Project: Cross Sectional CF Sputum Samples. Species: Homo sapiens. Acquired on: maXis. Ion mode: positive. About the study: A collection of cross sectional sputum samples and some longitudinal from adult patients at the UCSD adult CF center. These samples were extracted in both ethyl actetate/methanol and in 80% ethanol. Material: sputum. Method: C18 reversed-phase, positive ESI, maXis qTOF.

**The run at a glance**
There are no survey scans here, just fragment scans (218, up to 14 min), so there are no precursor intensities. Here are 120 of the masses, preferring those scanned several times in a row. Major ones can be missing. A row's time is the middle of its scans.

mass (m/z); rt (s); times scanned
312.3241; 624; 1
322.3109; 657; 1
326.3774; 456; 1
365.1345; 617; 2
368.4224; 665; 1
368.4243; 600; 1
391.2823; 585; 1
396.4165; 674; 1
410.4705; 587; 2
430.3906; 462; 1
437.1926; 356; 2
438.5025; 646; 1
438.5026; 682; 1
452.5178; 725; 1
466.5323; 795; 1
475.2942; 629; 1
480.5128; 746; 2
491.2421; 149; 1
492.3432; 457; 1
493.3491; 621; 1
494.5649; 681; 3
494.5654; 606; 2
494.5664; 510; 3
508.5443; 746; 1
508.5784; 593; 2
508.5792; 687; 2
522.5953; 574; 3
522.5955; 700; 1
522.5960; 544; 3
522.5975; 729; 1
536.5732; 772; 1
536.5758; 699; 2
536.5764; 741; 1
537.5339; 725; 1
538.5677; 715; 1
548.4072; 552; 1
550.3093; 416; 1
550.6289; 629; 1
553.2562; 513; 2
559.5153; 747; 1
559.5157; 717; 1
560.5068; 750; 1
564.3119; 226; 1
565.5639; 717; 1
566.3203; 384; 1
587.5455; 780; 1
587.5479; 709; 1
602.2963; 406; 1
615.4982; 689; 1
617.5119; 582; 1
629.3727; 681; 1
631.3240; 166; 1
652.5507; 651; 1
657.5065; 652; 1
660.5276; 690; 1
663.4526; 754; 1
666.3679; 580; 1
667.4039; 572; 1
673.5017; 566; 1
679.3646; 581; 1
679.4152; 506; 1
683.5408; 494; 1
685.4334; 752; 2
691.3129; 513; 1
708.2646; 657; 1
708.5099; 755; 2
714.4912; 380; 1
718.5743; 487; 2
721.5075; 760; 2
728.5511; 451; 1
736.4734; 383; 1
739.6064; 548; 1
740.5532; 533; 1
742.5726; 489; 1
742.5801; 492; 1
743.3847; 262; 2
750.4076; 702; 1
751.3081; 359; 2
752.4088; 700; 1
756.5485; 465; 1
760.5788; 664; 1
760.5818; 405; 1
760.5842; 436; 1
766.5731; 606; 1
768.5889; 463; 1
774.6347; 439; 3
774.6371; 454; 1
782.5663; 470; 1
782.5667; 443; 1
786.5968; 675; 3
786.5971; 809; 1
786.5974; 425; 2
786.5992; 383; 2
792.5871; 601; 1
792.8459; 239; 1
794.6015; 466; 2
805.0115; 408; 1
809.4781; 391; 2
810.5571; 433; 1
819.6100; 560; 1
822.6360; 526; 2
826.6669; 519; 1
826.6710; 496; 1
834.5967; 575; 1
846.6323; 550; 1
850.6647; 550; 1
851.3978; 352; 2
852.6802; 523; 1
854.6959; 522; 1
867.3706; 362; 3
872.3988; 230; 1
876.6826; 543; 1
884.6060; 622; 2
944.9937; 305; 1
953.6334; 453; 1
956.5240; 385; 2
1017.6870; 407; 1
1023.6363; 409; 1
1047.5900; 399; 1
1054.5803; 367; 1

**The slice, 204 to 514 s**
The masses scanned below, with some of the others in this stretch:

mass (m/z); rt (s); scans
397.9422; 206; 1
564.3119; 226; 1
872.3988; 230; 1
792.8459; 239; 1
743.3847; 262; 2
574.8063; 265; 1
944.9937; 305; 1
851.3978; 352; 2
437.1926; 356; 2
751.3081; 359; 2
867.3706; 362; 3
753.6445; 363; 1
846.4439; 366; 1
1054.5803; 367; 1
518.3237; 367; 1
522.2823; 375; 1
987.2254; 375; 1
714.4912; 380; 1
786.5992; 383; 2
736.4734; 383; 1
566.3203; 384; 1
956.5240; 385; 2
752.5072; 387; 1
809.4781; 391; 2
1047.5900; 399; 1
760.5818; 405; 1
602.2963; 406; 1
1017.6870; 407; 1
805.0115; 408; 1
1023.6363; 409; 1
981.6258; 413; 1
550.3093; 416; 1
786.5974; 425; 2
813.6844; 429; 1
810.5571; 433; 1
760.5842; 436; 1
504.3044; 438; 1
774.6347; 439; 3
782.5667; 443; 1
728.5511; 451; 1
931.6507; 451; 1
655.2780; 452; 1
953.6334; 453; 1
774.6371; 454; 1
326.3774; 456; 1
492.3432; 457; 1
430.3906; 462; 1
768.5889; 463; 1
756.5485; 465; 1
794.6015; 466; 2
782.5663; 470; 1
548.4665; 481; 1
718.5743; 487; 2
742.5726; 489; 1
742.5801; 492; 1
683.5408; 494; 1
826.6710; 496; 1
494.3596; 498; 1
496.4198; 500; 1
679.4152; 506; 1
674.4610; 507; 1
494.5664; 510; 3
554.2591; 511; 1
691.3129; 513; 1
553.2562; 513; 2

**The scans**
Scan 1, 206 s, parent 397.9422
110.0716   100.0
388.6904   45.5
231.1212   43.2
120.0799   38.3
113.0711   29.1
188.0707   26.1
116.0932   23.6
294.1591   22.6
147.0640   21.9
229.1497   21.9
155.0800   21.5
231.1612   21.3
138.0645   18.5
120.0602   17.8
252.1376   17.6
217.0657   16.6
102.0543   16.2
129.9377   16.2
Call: By mass alone: 113.0711 C5H9N2O+, 102.0543 C4H8NO2+. No confident formula. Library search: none.

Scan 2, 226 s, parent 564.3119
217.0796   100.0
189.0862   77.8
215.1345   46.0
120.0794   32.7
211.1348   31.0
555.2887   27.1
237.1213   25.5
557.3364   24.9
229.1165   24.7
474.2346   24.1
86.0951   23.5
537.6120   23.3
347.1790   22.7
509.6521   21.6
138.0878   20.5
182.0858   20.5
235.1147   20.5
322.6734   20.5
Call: No confident formula. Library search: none.

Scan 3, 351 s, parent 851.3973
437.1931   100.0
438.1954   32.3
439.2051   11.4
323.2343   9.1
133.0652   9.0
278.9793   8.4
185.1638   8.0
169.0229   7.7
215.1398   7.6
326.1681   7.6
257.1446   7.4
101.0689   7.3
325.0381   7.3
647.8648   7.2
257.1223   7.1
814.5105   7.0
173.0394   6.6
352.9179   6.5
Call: Best ion formula, uncertain: C48H60NaO12+. This scan alone may not settle the call. Estimated probability 0.77.

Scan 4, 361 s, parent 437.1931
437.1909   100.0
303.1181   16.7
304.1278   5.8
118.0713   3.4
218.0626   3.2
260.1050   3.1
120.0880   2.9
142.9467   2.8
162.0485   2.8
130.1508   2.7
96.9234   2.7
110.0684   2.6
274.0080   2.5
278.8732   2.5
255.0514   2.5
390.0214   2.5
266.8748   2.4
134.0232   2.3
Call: Best ion formula, uncertain: C24H30NaO6+. This scan alone may not settle the call.

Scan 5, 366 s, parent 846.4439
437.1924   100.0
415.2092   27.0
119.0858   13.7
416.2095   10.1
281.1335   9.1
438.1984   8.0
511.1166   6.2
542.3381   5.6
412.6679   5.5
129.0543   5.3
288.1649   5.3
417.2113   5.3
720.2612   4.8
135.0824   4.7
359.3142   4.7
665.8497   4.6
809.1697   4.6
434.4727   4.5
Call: Best ion formula, uncertain: C48H64NO12+. Another ion of the same compound would help confirm this. Estimated probability 0.73.

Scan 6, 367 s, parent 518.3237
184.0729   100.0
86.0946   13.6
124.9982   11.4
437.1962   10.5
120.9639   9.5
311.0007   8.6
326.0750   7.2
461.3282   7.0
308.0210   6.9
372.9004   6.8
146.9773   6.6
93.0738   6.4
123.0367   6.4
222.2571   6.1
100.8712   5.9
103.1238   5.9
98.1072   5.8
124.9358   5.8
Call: Ion C26H49NO7P+, likely [M+H]+ of C26H48NO7P; structure open. Estimated probability 0.79.

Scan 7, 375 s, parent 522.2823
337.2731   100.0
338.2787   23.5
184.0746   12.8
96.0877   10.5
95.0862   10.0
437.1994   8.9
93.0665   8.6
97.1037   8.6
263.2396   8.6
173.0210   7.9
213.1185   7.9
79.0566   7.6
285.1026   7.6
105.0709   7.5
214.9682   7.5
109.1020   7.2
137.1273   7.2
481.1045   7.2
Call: Fragment formulas: 337.2731 C21H37O3+, 173.0210 C3H10O6P+, 95.0862 C7H11+. Tentatively the lipid LPS 18:2 (C24H44NO9P, [M+H]+). Estimated probability 0.57.

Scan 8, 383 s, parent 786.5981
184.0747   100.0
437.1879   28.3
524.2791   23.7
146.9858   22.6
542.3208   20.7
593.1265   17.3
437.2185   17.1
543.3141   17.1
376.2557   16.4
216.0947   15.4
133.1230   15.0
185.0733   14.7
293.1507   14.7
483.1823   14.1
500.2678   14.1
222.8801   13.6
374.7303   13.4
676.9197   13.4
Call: Best ion formula, uncertain: C44H85NO8P+.

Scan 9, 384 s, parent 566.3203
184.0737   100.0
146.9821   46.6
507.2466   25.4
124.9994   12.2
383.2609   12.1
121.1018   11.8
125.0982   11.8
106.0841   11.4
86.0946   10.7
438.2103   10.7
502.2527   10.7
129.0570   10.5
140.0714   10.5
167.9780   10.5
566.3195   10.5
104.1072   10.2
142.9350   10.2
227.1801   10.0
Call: Neutral losses: C3H9N to 507.2466. Assigned ions: 507.2466 C25H41NaO7P+, 146.9821 C2H5NaO4P+, 121.1018 C9H13+. Best ion formula, uncertain: C28H50NNaO7P+. Estimated probability 0.53.

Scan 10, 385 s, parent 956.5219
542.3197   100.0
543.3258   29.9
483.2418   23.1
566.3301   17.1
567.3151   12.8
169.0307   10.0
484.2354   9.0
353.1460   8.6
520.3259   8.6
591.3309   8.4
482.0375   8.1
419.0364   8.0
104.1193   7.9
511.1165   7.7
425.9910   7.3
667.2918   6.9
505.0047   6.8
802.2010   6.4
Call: Assigned product ions: 567.3151 C30H47O10+, 566.3301 C30H48NO9+, 542.3197 C24H48NO12+, 483.2418 C21H39O12+. Best ion formula, uncertain: C48H78NO18+. Estimated probability 0.52.

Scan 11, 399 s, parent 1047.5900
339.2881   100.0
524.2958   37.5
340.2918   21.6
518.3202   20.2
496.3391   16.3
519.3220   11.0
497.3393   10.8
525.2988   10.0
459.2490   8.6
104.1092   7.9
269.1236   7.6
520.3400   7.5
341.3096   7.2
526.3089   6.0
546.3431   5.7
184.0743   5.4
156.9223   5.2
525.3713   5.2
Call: Best ion formula, uncertain: C48H93N2O18P2+. Estimated probability 0.51.

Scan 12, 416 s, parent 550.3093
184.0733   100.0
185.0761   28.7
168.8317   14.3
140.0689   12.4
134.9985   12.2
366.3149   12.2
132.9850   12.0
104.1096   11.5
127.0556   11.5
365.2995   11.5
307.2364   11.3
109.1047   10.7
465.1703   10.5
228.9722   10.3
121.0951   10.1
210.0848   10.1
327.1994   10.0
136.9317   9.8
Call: Best ion formula, uncertain: C26H49NO9P+. This scan alone may not settle the call. Estimated probability 0.64.

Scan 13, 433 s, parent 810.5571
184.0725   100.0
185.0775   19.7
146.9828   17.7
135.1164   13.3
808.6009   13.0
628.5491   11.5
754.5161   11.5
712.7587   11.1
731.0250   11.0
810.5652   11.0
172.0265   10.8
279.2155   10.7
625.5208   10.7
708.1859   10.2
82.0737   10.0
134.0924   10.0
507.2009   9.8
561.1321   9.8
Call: By mass alone: 135.1164 C10H15+. No confident formula. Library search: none.

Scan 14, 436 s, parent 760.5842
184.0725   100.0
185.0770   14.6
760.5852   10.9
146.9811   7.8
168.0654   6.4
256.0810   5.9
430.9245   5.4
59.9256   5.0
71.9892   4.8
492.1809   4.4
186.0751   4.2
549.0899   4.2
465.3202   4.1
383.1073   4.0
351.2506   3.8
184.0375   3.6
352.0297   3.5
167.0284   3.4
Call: Probably PC 34:1, C42H82NO8P, as [M+H]+. Estimated probability 0.74.

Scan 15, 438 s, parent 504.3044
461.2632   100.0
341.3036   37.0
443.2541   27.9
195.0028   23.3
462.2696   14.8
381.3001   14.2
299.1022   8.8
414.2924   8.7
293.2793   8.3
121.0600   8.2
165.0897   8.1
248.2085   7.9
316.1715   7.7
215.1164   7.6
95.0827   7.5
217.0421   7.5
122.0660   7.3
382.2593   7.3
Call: Peaks explained: 461.2632 C21H43NaO7P+, 443.2541 C21H41NaO6P+, 341.3036 C21H41O3+. Probably LPE 18:0, C23H48NO7P, as [M+Na]+. Estimated probability 0.81.

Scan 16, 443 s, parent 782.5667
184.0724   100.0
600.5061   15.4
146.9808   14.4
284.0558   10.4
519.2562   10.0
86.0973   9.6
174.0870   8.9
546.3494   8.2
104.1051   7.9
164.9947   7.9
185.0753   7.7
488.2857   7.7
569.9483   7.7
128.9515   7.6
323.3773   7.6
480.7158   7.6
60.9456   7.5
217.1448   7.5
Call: Peaks explained: 217.1448 C11H21O4+, 164.9947 C4H6O5P+, 86.0973 C5H12N+. Ion C44H81NO8P+, likely [M+H]+ of C44H80NO8P; structure open. Estimated probability 0.90.

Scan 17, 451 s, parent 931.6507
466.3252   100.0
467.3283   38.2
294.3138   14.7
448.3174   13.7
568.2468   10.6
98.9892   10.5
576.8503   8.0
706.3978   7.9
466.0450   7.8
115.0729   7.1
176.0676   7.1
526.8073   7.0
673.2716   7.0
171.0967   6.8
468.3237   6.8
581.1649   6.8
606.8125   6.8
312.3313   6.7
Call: The ion is C46H97N2O12P2+. This scan alone may not settle the call. Estimated probability 0.92.

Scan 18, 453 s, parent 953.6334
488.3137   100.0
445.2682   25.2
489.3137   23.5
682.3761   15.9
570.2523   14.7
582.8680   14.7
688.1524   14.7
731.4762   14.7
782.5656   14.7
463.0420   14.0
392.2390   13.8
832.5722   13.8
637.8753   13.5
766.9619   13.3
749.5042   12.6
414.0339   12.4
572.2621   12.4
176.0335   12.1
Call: Best ion formula, uncertain: C46H96N2NaO12P2+. Another ion of the same compound would help confirm this. Estimated probability 0.80.

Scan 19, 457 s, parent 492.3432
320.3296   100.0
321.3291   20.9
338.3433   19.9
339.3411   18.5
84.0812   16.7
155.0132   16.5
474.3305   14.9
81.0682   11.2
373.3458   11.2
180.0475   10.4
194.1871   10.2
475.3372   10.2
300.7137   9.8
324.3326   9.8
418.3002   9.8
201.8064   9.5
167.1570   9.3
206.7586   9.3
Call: Probably LPE O-20:2, C25H50NO6P, as [M+H]+. Estimated probability 0.74.

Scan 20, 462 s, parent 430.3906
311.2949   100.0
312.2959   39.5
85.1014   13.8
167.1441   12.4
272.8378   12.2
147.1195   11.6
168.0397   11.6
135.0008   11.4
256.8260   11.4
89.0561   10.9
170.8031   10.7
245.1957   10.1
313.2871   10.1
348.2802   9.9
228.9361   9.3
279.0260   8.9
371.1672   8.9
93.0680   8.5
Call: Best ion formula, uncertain: C25H52NO4+. This scan alone may not settle the call. Estimated probability 0.76.

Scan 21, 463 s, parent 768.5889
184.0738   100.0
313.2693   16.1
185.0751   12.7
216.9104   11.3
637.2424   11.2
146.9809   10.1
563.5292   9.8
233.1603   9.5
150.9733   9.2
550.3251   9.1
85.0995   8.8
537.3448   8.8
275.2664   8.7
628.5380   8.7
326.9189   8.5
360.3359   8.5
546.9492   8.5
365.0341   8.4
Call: The ion is C44H83NO7P+. Estimated probability 0.93.

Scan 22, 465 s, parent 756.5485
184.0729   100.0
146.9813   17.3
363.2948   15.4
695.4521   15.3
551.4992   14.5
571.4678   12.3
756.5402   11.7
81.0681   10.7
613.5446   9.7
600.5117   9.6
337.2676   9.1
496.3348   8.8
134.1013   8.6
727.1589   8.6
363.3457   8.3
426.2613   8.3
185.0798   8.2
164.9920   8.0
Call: Tentatively the lipid PC 34:3 (C42H78NO8P, [M+H]+). This scan alone may not settle the call. Estimated probability 0.63.

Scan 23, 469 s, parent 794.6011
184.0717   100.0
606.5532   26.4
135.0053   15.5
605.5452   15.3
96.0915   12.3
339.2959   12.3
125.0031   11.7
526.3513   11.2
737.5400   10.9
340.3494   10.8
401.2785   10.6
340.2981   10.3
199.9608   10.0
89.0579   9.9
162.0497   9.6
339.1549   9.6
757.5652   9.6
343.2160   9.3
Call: Peaks explained: 401.2785 C22H42O4P+, 340.2981 C24H38N+, 339.1549 C14H28O7P+. Best ion formula, uncertain: C46H85NO7P+. Estimated probability 0.57.

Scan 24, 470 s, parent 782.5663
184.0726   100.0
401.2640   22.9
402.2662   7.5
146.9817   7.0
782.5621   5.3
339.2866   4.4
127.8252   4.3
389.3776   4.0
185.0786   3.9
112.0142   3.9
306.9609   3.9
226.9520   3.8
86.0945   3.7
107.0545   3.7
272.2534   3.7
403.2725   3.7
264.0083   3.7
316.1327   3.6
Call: Best ion formula, uncertain: C44H81NO8P+. This scan alone may not settle the call. Estimated probability 0.77.

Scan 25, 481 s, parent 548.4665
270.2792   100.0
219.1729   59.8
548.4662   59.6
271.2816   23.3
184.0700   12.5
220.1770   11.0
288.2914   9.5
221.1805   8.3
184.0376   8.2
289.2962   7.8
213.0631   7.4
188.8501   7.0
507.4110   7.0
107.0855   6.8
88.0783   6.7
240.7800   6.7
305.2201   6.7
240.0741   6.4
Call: Best ion formula, uncertain: C34H62NO4+. Estimated probability 0.54.

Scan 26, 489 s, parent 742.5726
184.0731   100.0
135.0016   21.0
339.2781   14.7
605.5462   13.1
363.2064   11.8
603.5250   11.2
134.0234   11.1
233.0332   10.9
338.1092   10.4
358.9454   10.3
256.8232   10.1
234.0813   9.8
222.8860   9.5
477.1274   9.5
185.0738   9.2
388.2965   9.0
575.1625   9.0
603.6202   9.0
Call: Fragments: 363.2064 C21H32O3P+, 134.0234 C7H4NO2+. Best ion formula, uncertain: C42H81NO7P+. Estimated probability 0.74.

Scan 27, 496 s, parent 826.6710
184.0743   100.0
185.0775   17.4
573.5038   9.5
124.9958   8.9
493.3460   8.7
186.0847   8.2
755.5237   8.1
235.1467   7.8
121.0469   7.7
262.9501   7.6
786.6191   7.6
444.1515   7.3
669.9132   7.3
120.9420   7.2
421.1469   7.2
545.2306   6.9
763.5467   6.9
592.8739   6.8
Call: Best ion formula, uncertain: C48H93NO7P+. This scan alone may not settle the call. Estimated probability 0.72.

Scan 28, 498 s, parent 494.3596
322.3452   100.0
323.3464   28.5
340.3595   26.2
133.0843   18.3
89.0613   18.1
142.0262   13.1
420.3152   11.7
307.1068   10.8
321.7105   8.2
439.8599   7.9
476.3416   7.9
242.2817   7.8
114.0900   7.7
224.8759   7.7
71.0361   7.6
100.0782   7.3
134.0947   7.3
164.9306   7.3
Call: Best ion formula, uncertain: C25H53NO6P+. Estimated probability 0.79.

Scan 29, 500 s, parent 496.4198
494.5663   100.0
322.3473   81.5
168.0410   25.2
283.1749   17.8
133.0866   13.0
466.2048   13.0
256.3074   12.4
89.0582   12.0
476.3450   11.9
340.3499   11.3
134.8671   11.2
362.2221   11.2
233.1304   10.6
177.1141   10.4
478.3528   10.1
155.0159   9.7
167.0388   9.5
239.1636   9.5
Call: Best ion formula, uncertain: C26H58NO7+. This spectrum alone may not be enough to confirm it.

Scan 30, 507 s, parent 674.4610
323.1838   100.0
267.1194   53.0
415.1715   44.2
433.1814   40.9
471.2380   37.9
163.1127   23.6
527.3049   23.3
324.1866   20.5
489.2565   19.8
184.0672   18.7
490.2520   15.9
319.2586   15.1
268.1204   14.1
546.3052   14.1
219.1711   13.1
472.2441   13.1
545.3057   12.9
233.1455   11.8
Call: Best ion formula, uncertain: C39H64NO8+. Another ion of the same compound would help confirm this.

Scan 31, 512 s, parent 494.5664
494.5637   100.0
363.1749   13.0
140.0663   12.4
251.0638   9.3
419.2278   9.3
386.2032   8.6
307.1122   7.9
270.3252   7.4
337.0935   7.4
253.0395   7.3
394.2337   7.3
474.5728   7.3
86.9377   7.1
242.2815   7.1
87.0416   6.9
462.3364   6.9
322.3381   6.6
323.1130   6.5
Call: Best ion formula, uncertain: C34H72N+.

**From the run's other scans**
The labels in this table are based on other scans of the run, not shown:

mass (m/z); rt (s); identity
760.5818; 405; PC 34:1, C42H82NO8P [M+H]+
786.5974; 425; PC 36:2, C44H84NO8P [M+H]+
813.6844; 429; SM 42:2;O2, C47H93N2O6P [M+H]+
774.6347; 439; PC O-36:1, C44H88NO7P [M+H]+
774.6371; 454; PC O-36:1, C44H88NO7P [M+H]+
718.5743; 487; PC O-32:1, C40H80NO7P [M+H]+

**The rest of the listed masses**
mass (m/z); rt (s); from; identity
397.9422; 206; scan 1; no label
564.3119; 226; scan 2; no label
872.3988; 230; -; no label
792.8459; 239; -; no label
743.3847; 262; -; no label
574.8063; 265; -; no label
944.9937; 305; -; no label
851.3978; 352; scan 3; tentatively C48H60NaO12+
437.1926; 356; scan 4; tentatively C24H30NaO6+
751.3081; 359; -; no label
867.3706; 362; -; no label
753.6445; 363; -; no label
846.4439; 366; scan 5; tentatively C48H64NO12+
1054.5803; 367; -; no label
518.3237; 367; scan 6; probably C26H48NO7P [M+H]+
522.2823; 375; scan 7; tentatively LPS 18:2, C24H44NO9P [M+H]+
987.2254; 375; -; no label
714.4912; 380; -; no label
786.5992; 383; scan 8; tentatively C44H85NO8P+
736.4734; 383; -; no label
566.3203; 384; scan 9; tentatively C28H50NNaO7P+
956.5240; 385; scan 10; tentatively C48H78NO18+
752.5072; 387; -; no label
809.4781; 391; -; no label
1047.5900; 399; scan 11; tentatively C48H93N2O18P2+
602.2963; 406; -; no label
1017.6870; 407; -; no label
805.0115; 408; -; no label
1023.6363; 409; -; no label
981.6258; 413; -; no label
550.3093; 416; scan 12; tentatively C26H49NO9P+
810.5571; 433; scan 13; no label
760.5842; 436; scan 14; likely PC 34:1, C42H82NO8P [M+H]+
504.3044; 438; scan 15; likely LPE 18:0, C23H48NO7P [M+Na]+
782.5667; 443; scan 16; probably C44H80NO8P [M+H]+
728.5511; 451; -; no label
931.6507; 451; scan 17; probably C46H97N2O12P2+
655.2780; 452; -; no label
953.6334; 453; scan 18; tentatively C46H96N2NaO12P2+
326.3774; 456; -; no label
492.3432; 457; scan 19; likely LPE O-20:2, C25H50NO6P [M+H]+
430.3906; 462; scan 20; tentatively C25H52NO4+
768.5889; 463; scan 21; C44H83NO7P+
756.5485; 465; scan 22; tentatively PC 34:3, C42H78NO8P [M+H]+
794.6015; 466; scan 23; tentatively C46H85NO7P+
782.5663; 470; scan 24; tentatively C44H81NO8P+
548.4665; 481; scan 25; tentatively C34H62NO4+
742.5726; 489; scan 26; tentatively C42H81NO7P+
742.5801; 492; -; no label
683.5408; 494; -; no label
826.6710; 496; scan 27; tentatively C48H93NO7P+
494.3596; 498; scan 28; tentatively C25H53NO6P+
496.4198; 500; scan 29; tentatively C26H58NO7+
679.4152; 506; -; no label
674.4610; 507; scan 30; tentatively C39H64NO8+
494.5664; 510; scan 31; tentatively C34H72N+
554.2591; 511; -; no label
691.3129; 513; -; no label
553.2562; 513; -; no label